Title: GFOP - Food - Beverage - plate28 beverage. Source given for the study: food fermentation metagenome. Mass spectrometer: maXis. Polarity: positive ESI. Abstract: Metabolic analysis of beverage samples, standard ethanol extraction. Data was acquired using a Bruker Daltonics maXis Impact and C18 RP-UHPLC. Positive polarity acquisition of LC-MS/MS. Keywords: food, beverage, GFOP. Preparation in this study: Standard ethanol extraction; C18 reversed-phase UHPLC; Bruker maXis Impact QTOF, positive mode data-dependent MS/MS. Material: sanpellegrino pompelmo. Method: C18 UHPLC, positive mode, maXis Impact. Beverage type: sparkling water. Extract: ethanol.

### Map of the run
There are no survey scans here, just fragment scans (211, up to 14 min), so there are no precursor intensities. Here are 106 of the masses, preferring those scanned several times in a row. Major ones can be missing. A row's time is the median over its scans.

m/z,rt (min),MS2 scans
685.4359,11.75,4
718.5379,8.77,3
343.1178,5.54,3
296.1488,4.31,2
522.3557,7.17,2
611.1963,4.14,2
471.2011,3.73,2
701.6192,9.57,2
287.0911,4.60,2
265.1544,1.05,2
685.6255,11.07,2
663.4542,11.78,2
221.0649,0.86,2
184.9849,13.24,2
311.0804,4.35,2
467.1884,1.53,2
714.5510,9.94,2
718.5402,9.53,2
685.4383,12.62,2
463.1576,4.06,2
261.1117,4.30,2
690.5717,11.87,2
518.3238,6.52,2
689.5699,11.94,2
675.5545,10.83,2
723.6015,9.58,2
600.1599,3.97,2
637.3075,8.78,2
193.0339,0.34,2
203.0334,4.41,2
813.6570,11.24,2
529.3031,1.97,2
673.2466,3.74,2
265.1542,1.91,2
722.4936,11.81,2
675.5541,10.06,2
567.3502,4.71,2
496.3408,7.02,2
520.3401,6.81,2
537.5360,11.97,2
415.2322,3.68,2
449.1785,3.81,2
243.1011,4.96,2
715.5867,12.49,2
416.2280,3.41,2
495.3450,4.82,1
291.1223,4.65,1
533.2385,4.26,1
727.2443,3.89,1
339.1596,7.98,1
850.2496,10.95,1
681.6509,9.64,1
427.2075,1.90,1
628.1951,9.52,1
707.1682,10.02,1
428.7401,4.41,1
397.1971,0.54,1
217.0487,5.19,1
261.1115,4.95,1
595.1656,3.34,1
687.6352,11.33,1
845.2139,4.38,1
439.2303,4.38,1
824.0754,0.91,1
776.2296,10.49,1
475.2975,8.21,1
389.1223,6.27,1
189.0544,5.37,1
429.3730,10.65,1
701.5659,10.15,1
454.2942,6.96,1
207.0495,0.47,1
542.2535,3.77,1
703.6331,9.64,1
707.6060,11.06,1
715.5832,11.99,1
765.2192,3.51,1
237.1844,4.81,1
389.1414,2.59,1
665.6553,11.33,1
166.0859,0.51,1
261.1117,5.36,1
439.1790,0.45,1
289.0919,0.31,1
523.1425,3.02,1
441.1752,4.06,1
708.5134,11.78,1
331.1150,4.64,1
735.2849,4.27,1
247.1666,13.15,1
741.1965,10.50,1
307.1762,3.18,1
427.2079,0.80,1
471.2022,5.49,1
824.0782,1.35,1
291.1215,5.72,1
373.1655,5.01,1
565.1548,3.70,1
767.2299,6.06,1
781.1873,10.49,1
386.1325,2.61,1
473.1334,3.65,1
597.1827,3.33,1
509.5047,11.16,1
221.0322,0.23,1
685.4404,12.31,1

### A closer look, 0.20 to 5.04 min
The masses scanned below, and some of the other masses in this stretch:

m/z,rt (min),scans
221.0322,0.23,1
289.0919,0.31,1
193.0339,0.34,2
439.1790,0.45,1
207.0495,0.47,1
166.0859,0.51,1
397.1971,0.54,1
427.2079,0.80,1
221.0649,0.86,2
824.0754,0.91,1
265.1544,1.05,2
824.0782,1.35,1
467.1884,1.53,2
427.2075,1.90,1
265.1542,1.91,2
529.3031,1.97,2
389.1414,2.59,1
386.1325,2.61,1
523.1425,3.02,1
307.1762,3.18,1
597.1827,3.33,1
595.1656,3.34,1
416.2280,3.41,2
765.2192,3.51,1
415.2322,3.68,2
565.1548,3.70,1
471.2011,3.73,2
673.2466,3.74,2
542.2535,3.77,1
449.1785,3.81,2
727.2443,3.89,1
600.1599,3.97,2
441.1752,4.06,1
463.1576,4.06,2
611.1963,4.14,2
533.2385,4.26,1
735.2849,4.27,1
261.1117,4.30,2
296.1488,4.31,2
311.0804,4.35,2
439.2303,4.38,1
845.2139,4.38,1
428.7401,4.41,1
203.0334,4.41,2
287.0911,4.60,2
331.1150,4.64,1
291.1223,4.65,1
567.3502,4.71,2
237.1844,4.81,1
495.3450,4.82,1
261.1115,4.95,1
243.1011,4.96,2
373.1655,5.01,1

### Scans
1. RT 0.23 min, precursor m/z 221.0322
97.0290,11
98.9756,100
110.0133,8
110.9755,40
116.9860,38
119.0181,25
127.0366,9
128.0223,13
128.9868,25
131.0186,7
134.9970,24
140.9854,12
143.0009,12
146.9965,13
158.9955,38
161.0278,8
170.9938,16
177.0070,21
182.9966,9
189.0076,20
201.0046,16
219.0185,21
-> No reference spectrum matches. No confident formula. Low-mass fragments fit 97.0290 C5H5O2+.

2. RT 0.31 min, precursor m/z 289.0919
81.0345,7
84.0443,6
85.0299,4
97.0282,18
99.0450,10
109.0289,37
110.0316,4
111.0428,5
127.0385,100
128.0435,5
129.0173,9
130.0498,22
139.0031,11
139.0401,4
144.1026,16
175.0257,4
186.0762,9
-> Ion formula C12H17O8+; adduct and structure open. This scan alone may not settle the call. Confidence 0.90.
Peak formulas, by exact mass:
- 97.0282 C5H5O2+
- 109.0289 C6H5O2+
- 111.0428 C6H7O2+
- 127.0385 C6H7O3+
- 129.0173 C5H5O4+

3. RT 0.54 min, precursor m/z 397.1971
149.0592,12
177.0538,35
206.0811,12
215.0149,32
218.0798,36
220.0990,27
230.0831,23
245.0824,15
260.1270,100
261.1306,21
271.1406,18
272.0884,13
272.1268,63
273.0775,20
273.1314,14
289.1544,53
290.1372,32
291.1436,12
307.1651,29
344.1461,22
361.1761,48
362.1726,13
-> Ion formula probably C19H29N2O7+. Confidence 0.69.
Peak formulas, by exact mass:
- 149.0592 C9H9O2+
- 177.0538 C10H9O3+
- 206.0811 C11H12NO3+
- 218.0798 C12H12NO3+
- 260.1270 C15H18NO3+
- 271.1406 C13H21NO5+•
- 272.0884 C12H16O7+•
- 272.1268 C16H18NO3+
- 289.1544 C16H21N2O3+
- 290.1372 C16H20NO4+
- 291.1436 C13H23O7+
- 307.1651 C16H23N2O4+
- 344.1461 C19H22NO5+
- 361.1761 C19H25N2O5+

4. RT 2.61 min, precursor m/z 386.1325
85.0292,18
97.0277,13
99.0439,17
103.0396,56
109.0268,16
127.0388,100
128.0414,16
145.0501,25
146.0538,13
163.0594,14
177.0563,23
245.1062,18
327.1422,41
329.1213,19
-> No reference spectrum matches. No confident formula. Low-mass fragments fit 127.0388 C6H7O3+, 103.0396 C4H7O3+, 85.0292 C4H5O2+.

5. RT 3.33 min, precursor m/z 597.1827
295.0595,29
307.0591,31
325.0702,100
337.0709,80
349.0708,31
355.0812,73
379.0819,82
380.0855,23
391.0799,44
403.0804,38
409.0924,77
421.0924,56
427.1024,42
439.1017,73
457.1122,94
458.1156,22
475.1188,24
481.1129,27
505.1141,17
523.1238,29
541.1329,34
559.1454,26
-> Ion C27H33O15+, likely [M+H]+ of C27H32O15; structure open. Much of the strong signal is not assigned to this ion.

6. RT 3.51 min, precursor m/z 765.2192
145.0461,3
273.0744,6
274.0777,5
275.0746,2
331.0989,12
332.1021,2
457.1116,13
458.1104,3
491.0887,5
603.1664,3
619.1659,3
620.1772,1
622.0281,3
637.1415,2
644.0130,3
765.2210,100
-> [M+Na]+ of C33H42O19; a weak lead is CC1OC(OC2C(Oc3cc(O)c4c(c3)OC(c3ccc(OC5OC(CO)C(O)C(O)C5O)cc3)CC4=O)OC(CO)C(O)C2O)C(O)C(O)C1O or something close to it. Confidence 0.51. Class: Flavonoids.
Candidates for C33H42O19 [M+Na]+, with the chance of each:
- CC1OC(OC2C(Oc3cc(O)c4c(c3)OC(c3ccc(OC5OC(CO)C(O)C(O)C5O)cc3)CC4=O)OC(CO)C(O)C2O)C(O)C(O)C1O: 0.07
- CC1OC(OCC2OC(Oc3cc(O)c4c(c3)OC(c3ccc(OC5OC(CO)C(O)C(O)C5O)cc3)CC4=O)C(O)C(O)C2O)C(O)C(O)C1O: 0.05
- not listed: 0.88
Peak formulas, by exact mass:
- 145.0461 C4H10NaO4+
- 273.0744 C15H13O5+
- 331.0989 C12H20NaO9+
- 491.0887 C15H23O18+
- 603.1664 C27H32NaO14+
- 619.1659 C29H31O15+
- 637.1415 C28H29O17+
- 765.2210 C33H42NaO19+ precursor

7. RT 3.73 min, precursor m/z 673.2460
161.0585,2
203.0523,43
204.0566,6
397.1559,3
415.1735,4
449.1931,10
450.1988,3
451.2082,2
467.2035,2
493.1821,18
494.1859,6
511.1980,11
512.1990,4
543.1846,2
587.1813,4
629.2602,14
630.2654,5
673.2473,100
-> [M+Na]+ of C32H42O14; a weak lead is CC1(C)OC2CC(=O)OCC23C1CC(=O)C1(C)C3CCC(C)(C(OC2OC(CO)C(O)C(O)C2O)c2ccoc2)C12OC2C(=O)O or something close to it. Confidence 0.55. Class: Prenol lipids.
Peak formulas, by exact mass:
- 161.0585 C10H9O2+
- 203.0523 C6H12NaO6+
- 493.1821 C26H30NaO8+
- 673.2473 C32H42NaO14+ precursor

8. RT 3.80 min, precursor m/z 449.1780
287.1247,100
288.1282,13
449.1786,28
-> Ion C21H30NaO9+, likely [M+Na]+ of C21H30O9; structure open. Confidence 0.93.
Peak formulas, by exact mass:
- 287.1247 C15H20NaO4+
- 449.1786 C21H30NaO9+ precursor

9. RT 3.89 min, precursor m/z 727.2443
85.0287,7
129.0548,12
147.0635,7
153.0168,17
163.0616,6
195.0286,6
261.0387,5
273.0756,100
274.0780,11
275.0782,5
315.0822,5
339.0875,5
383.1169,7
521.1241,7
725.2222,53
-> [M+H]+ of C33H42O18; a weak lead is Naringin 6''-rhamnoside, CC1OC(OCC2OC(Oc3cc(O)c4c(c3)OC(c3ccc(O)cc3)CC4=O)C(OC3OC(C)C(O)C(O)C3O)C(O)C2O)C(O)C(O)C1O or something close to it. Confidence 0.52. Class: Flavonoids.
Candidates for C33H42O18 [M+H]+, with the chance of each:
- Naringin 6''-rhamnoside, CC1OC(OCC2OC(Oc3cc(O)c4c(c3)OC(c3ccc(O)cc3)CC4=O)C(OC3OC(C)C(O)C(O)C3O)C(O)C2O)C(O)C(O)C1O: 0.21
- not listed: 0.79
Peak formulas, by exact mass:
- 85.0287 C4H5O2+
- 129.0548 C6H9O3+
- 153.0168 C7H5O4+
- 195.0286 C9H7O5+
- 261.0387 C13H9O6+
- 273.0756 C15H13O5+
- 383.1169 C14H23O12+

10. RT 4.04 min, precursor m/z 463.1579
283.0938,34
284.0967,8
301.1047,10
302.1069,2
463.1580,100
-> Ion C21H28NaO10+, likely [M+Na]+ of C21H28O10; structure open. Confidence 0.97.
Candidates for C21H28O10 [M+Na]+, with the chance of each:
- COc1ccc2ccc(=O)oc2c1CC(O)C(C)(C)OC1OC(CO)C(O)C(O)C1O: 0.18
- not listed: 0.82
Peak formulas, by exact mass:
- 283.0938 C15H16NaO4+
- 301.1047 C15H18NaO5+
- 463.1580 C21H28NaO10+ precursor

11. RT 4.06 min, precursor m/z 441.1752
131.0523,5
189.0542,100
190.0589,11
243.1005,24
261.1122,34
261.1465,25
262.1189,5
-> Elutes with scan 10, and the two masses fit one molecule, C21H28O10, as [M+Na]+ there and [M+H]+ here. The ion is then C21H29O10+.
Candidates for C21H28O10 [M+H]+, with the chance of each:
- COc1ccc2ccc(=O)oc2c1CC(O)C(C)(C)OC1OC(CO)C(O)C(O)C1O: 0.33
- not listed: 0.67
Peak formulas, by exact mass:
- 189.0542 C11H9O3+
- 243.1005 C15H15O3+
- 261.1122 C15H17O4+
- 261.1465 C16H21O3+

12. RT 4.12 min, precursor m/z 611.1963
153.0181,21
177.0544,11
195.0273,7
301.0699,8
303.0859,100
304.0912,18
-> Putatively Hesperidin (C28H34O15, [M+H]+): COc1ccc(C2CC(=O)c3c(O)cc(OC4OC(COC5OC(C)C(O)C(O)C5O)C(O)C(O)C4O)cc3O2)cc1O Ambiguous: Neohesperidin (COc1ccc(C2CC(=O)c3c(O)cc(OC4OC(CO)C(O)C(O)C4OC4OC(C)C(O)C(O)C4O)cc3O2)cc1O) fits too.
Peak formulas, by exact mass:
- 153.0181 C7H5O4+
- 177.0544 C10H9O3+
- 195.0273 C9H7O5+
- 301.0699 C16H13O6+
- 303.0859 C16H15O6+

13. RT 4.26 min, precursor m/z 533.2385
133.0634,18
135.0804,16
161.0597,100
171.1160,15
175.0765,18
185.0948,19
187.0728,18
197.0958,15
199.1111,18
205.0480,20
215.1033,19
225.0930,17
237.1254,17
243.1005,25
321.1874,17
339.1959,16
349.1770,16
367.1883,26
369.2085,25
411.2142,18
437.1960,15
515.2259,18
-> Ion C28H37O10+, likely [M+H]+ of C28H36O10; structure open. Confidence 0.95.
Candidates for C28H36O10 [M+H]+, with the chance of each:
- Nomilinic acid, CC(=O)OC(CC(=O)O)C1(C)C(C(C)(C)O)CC(=O)C2(C)C1CCC1(C)C(c3ccoc3)OC(=O)C3OC312: 0.48
- CC(=O)OC(C)(C)C1C(=O)CC2(C)C(CCC3(C)C(c4ccoc4)OC(=O)C4OC432)C1(C)C(O)CC(=O)O: 0.06
- CC(=O)OC1CC2C(C)(C)OC(=O)CC(O)C2(C)C2C(O)CC3(C)C(c4ccoc4)OC(=O)C4OC43C12C: 0.05
- not listed: 0.41
Peak formulas, by exact mass:
- 135.0804 C9H11O+
- 161.0597 C10H9O2+
- 171.1160 C13H15+
- 185.0948 C13H13O+
- 197.0958 C14H13O+
- 199.1111 C14H15O+
- 205.0480 C11H9O4+
- 237.1254 C17H17O+
- 243.1005 C15H15O3+
- 339.1959 C22H27O3+
- 349.1770 C23H25O3+
- 367.1883 C23H27O4+
- 411.2142 C25H31O5+
- 437.1960 C26H29O6+
- 515.2259 C28H35O9+

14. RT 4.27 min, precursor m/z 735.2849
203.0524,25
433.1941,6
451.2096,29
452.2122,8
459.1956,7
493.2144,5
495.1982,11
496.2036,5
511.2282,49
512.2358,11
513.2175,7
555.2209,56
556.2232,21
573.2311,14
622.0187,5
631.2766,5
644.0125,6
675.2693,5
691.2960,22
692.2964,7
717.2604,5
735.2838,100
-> [M+Na]+ of C34H48O16; a weak lead is Nomilinic acid glycoside, CC(=O)OC(CC(=O)O)C1(C)C(C(C)(C)O)CC(=O)C2(C)C1CCC(C)(C(OC1OC(CO)C(O)C(O)C1O)c1ccoc1)C21OC1C(=O)O or something close to it. Confidence 0.52.
Candidates for C34H48O16 [M+Na]+, with the chance of each:
- Nomilinic acid glycoside, CC(=O)OC(CC(=O)O)C1(C)C(C(C)(C)O)CC(=O)C2(C)C1CCC(C)(C(OC1OC(CO)C(O)C(O)C1O)c1ccoc1)C21OC1C(=O)O: 0.15
- not listed: 0.85
Peak formulas, by exact mass:
- 203.0524 C6H12NaO6+
- 459.1956 C23H32NaO8+
- 495.1982 C26H32NaO8+
- 513.2175 C21H37O14+
- 555.2209 C28H36NaO10+
- 631.2766 C33H43O12+
- 735.2838 C34H48NaO16+ precursor

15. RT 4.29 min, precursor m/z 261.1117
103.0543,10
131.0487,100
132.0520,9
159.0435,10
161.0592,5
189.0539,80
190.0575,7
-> Ion C15H17O4+, likely [M+H]+ of C15H16O4; structure open. Confidence 0.74.
Candidates, with the chance of each:
- Meranzin, COc1ccc2ccc(=O)oc2c1CC(O)C(C)(C)O as [M+H-H2O]+: 0.13
- Isomeranzin, COc1ccc2ccc(=O)oc2c1CC(=O)C(C)C as [M+H]+: 0.09
- Meranzin, COc1ccc2ccc(=O)oc2c1CC1OC1(C)C as [M+H]+: 0.08
- not listed: 0.70
Peak formulas, by exact mass:
- 103.0543 C8H7+
- 131.0487 C9H7O+
- 159.0435 C10H7O2+
- 161.0592 C10H9O2+
- 189.0539 C11H9O3+

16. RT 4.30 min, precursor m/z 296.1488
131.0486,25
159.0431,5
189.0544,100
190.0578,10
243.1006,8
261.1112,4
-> Ion C15H22NO5+, likely [M+NH4]+ of C15H18O5; structure open. Much of the strong signal is not assigned to this ion.

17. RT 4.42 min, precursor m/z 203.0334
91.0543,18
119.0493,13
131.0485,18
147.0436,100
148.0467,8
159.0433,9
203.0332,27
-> Ion formula C11H7O4+; adduct and structure open. Confidence 1.00. Class: Coumarins and derivatives.
Peak formulas, by exact mass:
- 119.0493 C8H7O+
- 131.0485 C9H7O+
- 147.0436 C9H7O2+
- 159.0433 C10H7O2+
- 203.0332 C11H7O4+ precursor

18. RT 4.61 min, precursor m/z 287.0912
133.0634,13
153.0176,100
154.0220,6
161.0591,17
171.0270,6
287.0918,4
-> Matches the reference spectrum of isosakuranetin. Formula C16H14O5, ion [M+H]+, structure COc1ccc(C2CC(=O)c3c(O)cc(O)cc3O2)cc1. Class: Phenylpropanoids and polyketides > Flavonoids.
Peak formulas, by exact mass:
- 153.0176 C7H5O4+
- 161.0591 C10H9O2+
- 287.0918 C16H15O5+ precursor

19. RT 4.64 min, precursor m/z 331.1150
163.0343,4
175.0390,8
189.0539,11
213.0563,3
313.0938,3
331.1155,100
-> Ion formula C16H20NaO6+; adduct and structure open. Confidence 0.93.
Peak formulas, by exact mass:
- 175.0390 C10H7O3+
- 189.0539 C11H9O3+
- 331.1155 C16H20NaO6+ precursor

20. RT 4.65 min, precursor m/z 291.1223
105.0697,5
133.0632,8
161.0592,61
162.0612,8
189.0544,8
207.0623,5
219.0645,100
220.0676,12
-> Ion C16H19O5+, likely [M+H]+ of C16H18O5; structure open. Confidence 0.84. Class: Coumarins and derivatives.
Candidates, with the chance of each:
- Isosibiricin, COc1cc(OC)c2ccc(=O)oc2c1CC(=O)C(C)C as [M+H]+: 0.10
- Sibiricin, COc1cc(OC)c2ccc(=O)oc2c1CC1OC1(C)C as [M+H]+: 0.04
- Isomexoticin, COc1cc(OC)c2ccc(=O)oc2c1CC(O)C(C)(C)O as [M+H-H2O]+: 0.03
- not listed: 0.83
Peak formulas, by exact mass:
- 105.0697 C8H9+
- 161.0592 C10H9O2+
- 189.0544 C11H9O3+
- 219.0645 C12H11O4+

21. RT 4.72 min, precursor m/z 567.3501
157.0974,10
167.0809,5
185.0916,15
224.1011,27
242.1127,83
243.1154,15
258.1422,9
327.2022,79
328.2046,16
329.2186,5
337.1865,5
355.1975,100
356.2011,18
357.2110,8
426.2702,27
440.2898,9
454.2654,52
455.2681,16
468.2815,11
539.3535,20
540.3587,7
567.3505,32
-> Ion C27H47N6O7+, likely [M+H]+ of C27H46N6O7; structure open. Confidence 1.00.
Candidates for C27H46N6O7 [M+H]+, with the chance of each:
- Cyclo(glycylleucylvalylleucylprolylseryl), CC(C)CC1N=C(O)C(C(C)C)N=C(O)C(CC(C)C)N=C(O)CN=C(O)C(CO)N=C(O)C2CCCN2C1=O: 0.09
- CCC(C)C1NC(=O)CNC(=O)C(CO)NC(=O)C2CCCN2C(=O)C(C(C)CC)NC(=O)C(C(C)C)NC1=O (in silico): 0.06
- not listed: 0.85
Peak formulas, by exact mass:
- 157.0974 C7H13N2O2+
- 167.0809 C8H11N2O2+
- 185.0916 C8H13N2O3+
- 242.1127 C10H16N3O4+
- 327.2022 C15H27N4O4+
- 329.2186 C15H29N4O4+
- 337.1865 C16H25N4O4+
- 355.1975 C16H27N4O5+
- 357.2110 C16H29N4O5+
- 426.2702 C20H36N5O5+
- 440.2898 C26H38N3O3+
- 454.2654 C21H36N5O6+
- 468.2815 C22H38N5O6+
- 539.3535 C26H47N6O6+
- 567.3505 C27H47N6O7+ precursor

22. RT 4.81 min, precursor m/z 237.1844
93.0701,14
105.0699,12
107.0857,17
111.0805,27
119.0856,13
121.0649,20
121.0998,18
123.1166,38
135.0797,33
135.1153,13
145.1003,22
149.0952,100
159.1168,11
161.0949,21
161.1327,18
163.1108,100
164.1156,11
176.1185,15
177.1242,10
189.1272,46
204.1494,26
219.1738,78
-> Ion C15H25O2+, likely [M+H]+ of C15H24O2; structure open. Confidence 0.96. Class: Prenol lipids.
Peak formulas, by exact mass:
- 93.0701 C7H9+
- 105.0699 C8H9+
- 107.0857 C8H11+
- 111.0805 C7H11O+
- 119.0856 C9H11+
- 121.0649 C8H9O+
- 123.1166 C9H15+
- 135.0797 C9H11O+
- 149.0952 C10H13O+
- 159.1168 C12H15+
- 161.1327 C12H17+
- 163.1108 C11H15O+
- 176.1185 C12H16O+•
- 189.1272 C13H17O+
- 204.1494 C14H20O+•
- 219.1738 C15H23O+

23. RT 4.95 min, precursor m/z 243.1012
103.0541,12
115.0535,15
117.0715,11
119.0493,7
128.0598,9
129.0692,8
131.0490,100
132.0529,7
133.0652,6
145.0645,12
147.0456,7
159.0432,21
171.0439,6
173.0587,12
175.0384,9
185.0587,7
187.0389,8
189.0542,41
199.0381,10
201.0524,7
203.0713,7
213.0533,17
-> Ion formula C15H15O3+; adduct and structure open. Confidence 1.00. Class: Coumarins and derivatives.
Peak formulas, by exact mass:
- 103.0541 C8H7+
- 115.0535 C9H7+
- 119.0493 C8H7O+
- 129.0692 C10H9+
- 131.0490 C9H7O+
- 133.0652 C9H9O+
- 145.0645 C10H9O+
- 159.0432 C10H7O2+
- 171.0439 C11H7O2+
- 173.0587 C11H9O2+
- 175.0384 C10H7O3+
- 185.0587 C12H9O2+
- 187.0389 C11H7O3+
- 189.0542 C11H9O3+
- 199.0381 C12H7O3+
- 213.0533 C13H9O3+

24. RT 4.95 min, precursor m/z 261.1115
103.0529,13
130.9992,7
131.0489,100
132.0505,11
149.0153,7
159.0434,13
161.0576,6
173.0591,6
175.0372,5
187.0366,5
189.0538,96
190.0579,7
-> Ion C15H17O4+, likely [M+H]+ of C15H16O4; structure open. Confidence 0.74. Class: Coumarins and derivatives.
Candidates, with the chance of each:
- Meranzin, COc1ccc2ccc(=O)oc2c1CC(O)C(C)(C)O as [M+H-H2O]+: 0.13
- Isomeranzin, COc1ccc2ccc(=O)oc2c1CC(=O)C(C)C as [M+H]+: 0.09
- Meranzin, COc1ccc2ccc(=O)oc2c1CC1OC1(C)C as [M+H]+: 0.08
- not listed: 0.70
Peak formulas, by exact mass:
- 131.0489 C9H7O+
- 159.0434 C10H7O2+
- 173.0591 C11H9O2+
- 189.0538 C11H9O3+

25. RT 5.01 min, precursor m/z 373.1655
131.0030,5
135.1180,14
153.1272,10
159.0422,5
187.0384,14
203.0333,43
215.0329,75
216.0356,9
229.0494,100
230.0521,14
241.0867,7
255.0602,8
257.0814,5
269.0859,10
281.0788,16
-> Ion C21H25O6+, likely [M+H]+ of C21H24O6; structure open. Confidence 0.96.
Candidates for C21H24O6 [M+H]+, with the chance of each:
- CC(=CCOc1c2occc2cc2ccc(=O)oc12)CCC(O)C(C)(C)O: 0.26
- 6',7'-Dihydroxybergamottin, CC(=CCOc1c2ccoc2cc2oc(=O)ccc12)CCC(O)C(C)(C)O: 0.23
- not listed: 0.51
Peak formulas, by exact mass:
- 153.1272 C10H17O+
- 187.0384 C11H7O3+
- 203.0333 C11H7O4+
- 215.0329 C12H7O4+
- 229.0494 C13H9O4+
- 257.0814 C15H13O4+

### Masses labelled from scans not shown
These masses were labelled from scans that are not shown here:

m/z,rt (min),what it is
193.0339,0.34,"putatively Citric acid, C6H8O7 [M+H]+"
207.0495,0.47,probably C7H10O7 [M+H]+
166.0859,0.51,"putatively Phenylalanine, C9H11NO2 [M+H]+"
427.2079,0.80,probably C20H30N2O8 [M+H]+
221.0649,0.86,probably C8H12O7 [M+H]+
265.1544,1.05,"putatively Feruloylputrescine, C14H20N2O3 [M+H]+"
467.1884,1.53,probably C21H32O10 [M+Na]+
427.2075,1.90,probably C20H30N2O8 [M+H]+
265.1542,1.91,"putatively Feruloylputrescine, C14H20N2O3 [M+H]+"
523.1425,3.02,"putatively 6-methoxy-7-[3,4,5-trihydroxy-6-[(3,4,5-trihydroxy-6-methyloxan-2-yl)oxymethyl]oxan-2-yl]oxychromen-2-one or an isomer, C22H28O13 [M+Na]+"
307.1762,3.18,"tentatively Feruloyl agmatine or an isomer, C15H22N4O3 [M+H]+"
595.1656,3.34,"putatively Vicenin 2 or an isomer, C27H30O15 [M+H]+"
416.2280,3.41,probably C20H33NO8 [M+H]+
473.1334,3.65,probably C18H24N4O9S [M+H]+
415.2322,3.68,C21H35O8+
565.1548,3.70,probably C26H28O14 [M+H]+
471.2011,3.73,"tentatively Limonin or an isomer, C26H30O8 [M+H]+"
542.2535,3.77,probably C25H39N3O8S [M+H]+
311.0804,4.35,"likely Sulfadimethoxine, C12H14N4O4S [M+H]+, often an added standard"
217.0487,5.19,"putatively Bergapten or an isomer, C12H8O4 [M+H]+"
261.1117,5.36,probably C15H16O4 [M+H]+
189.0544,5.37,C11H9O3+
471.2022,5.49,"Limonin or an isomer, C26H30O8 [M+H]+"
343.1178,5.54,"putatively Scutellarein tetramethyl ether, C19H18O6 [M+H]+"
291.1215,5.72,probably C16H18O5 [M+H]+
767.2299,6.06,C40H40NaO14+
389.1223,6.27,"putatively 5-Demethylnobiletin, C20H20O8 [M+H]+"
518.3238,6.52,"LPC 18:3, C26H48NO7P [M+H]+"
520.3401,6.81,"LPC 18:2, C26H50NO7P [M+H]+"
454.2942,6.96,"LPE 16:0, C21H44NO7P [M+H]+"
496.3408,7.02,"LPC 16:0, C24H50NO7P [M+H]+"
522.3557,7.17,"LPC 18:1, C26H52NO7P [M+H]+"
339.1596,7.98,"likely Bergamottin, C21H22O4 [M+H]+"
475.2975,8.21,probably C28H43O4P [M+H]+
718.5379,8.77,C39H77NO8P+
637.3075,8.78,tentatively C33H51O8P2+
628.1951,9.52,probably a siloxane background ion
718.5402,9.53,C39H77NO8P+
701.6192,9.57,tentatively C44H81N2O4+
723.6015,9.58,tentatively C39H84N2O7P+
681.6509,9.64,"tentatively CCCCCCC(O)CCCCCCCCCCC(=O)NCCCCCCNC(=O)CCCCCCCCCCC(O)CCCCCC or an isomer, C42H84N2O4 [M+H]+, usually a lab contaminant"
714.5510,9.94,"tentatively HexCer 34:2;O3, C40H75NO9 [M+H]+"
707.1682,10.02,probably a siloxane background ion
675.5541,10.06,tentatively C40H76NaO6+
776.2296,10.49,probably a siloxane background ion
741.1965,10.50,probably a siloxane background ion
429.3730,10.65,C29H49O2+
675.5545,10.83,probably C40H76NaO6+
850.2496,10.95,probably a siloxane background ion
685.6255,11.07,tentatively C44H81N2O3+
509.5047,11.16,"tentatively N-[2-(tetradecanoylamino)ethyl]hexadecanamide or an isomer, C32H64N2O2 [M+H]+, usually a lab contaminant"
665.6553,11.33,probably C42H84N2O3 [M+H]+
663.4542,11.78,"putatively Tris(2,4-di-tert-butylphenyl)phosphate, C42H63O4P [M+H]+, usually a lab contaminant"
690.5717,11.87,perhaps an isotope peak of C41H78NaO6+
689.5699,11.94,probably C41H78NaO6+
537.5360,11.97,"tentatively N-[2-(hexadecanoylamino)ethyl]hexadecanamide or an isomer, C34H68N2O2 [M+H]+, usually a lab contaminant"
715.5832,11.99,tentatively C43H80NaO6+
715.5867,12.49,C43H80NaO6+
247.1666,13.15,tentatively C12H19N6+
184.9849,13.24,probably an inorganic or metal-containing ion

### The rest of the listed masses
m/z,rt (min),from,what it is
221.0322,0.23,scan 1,unassigned
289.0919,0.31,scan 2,probably C12H17O8+
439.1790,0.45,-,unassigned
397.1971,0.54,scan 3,tentatively C19H29N2O7+
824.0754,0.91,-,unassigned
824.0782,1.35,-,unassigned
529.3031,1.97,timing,probably [2M+H]+ of the molecule that gives 265.1542 (putatively Feruloylputrescine)
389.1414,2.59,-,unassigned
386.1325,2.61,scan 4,unassigned
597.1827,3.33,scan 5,probably C27H32O15 [M+H]+ (the spectrum may be mixed)
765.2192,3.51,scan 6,"tentatively CC1OC(OC2C(Oc3cc(O)c4c(c3)OC(c3ccc(OC5OC(CO)C(O)C(O)C5O)cc3)CC4=O)OC(CO)C(O)C2O)C(O)C(O)C1O or an isomer, C33H42O19 [M+Na]+"
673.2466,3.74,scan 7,"tentatively CC1(C)OC2CC(=O)OCC23C1CC(=O)C1(C)C3CCC(C)(C(OC2OC(CO)C(O)C(O)C2O)c2ccoc2)C12OC2C(=O)O or an isomer, C32H42O14 [M+Na]+"
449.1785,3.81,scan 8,probably C21H30O9 [M+Na]+
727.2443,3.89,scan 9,"tentatively Naringin 6''-rhamnoside or an isomer, C33H42O18 [M+H]+"
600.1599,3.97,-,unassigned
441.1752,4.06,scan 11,probably C21H28O10 [M+H]+
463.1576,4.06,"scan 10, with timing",probably [M+Na]+ of the molecule that gives 441.1752 (C21H28O10)
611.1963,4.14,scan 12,"putatively Hesperidin or an isomer, C28H34O15 [M+H]+"
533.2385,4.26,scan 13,probably C28H36O10 [M+H]+
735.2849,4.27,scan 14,"tentatively Nomilinic acid glycoside or an isomer, C34H48O16 [M+Na]+"
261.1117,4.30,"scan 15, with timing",probably [M+H-H2O]+ of the molecule that gives 296.1488 (C15H18O5)
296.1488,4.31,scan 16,probably C15H18O5 [M+NH4]+ (the spectrum may be mixed)
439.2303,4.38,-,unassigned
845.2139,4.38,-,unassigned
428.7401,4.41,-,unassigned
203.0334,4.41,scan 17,C11H7O4+
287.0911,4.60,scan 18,"putatively isosakuranetin, C16H14O5 [M+H]+"
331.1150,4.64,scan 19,C16H20NaO6+
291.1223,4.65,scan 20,probably C16H18O5 [M+H]+
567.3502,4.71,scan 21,probably C27H46N6O7 [M+H]+
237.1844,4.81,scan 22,probably C15H24O2 [M+H]+
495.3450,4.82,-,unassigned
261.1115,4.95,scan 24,probably C15H16O4 [M+H]+
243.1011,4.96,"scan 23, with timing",probably [M+H-H2O]+ of the molecule that gives 261.1115 (C15H16O4)
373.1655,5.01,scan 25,probably C21H24O6 [M+H]+
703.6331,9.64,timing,"probably [M+Na]+ of the molecule that gives 681.6509 (C42H84N2O4), usually a lab contaminant"
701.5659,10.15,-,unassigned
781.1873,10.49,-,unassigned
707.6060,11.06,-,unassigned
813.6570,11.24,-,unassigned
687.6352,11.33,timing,probably [M+Na]+ of the molecule that gives 665.6553 (C42H84N2O3)
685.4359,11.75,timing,"probably [M+Na]+ of the molecule that gives 663.4542 (putatively Tris(2,4-di-tert-butylphenyl)phosphate), usually a lab contaminant"
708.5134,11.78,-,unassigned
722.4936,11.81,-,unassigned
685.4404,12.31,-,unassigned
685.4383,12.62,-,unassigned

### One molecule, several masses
- At 1.91 min, 2 masses probably come from one molecule, putatively Feruloylputrescine (C14H20N2O3): 265.1542 [M+H]+ and 529.3031 [2M+H]+.
- At 4.06 min, 2 masses probably come from one molecule, C21H28O10: 441.1752 [M+H]+ and 463.1576 [M+Na]+.
- At 4.31 min, 2 masses probably come from one molecule, C15H18O5: 296.1488 [M+NH4]+ and 261.1117 [M+H-H2O]+.
- At 4.95 min, 2 masses probably come from one molecule, C15H16O4: 261.1115 [M+H]+ and 243.1011 [M+H-H2O]+.
- At 9.64 min, 2 masses probably come from one molecule, tentatively CCCCCCC(O)CCCCCCCCCCC(=O)NCCCCCCNC(=O)CCCCCCCCCCC(O)CCCCCC or an isomer (C42H84N2O4), usually a lab contaminant: 681.6509 [M+H]+ and 703.6331 [M+Na]+.
- At 11.33 min, 2 masses probably come from one molecule, C42H84N2O3: 665.6553 [M+H]+ and 687.6352 [M+Na]+.
- At 11.78 min, 2 masses probably come from one molecule, putatively Tris(2,4-di-tert-butylphenyl)phosphate (C42H63O4P), usually a lab contaminant: 663.4542 [M+H]+ and 685.4359 [M+Na]+.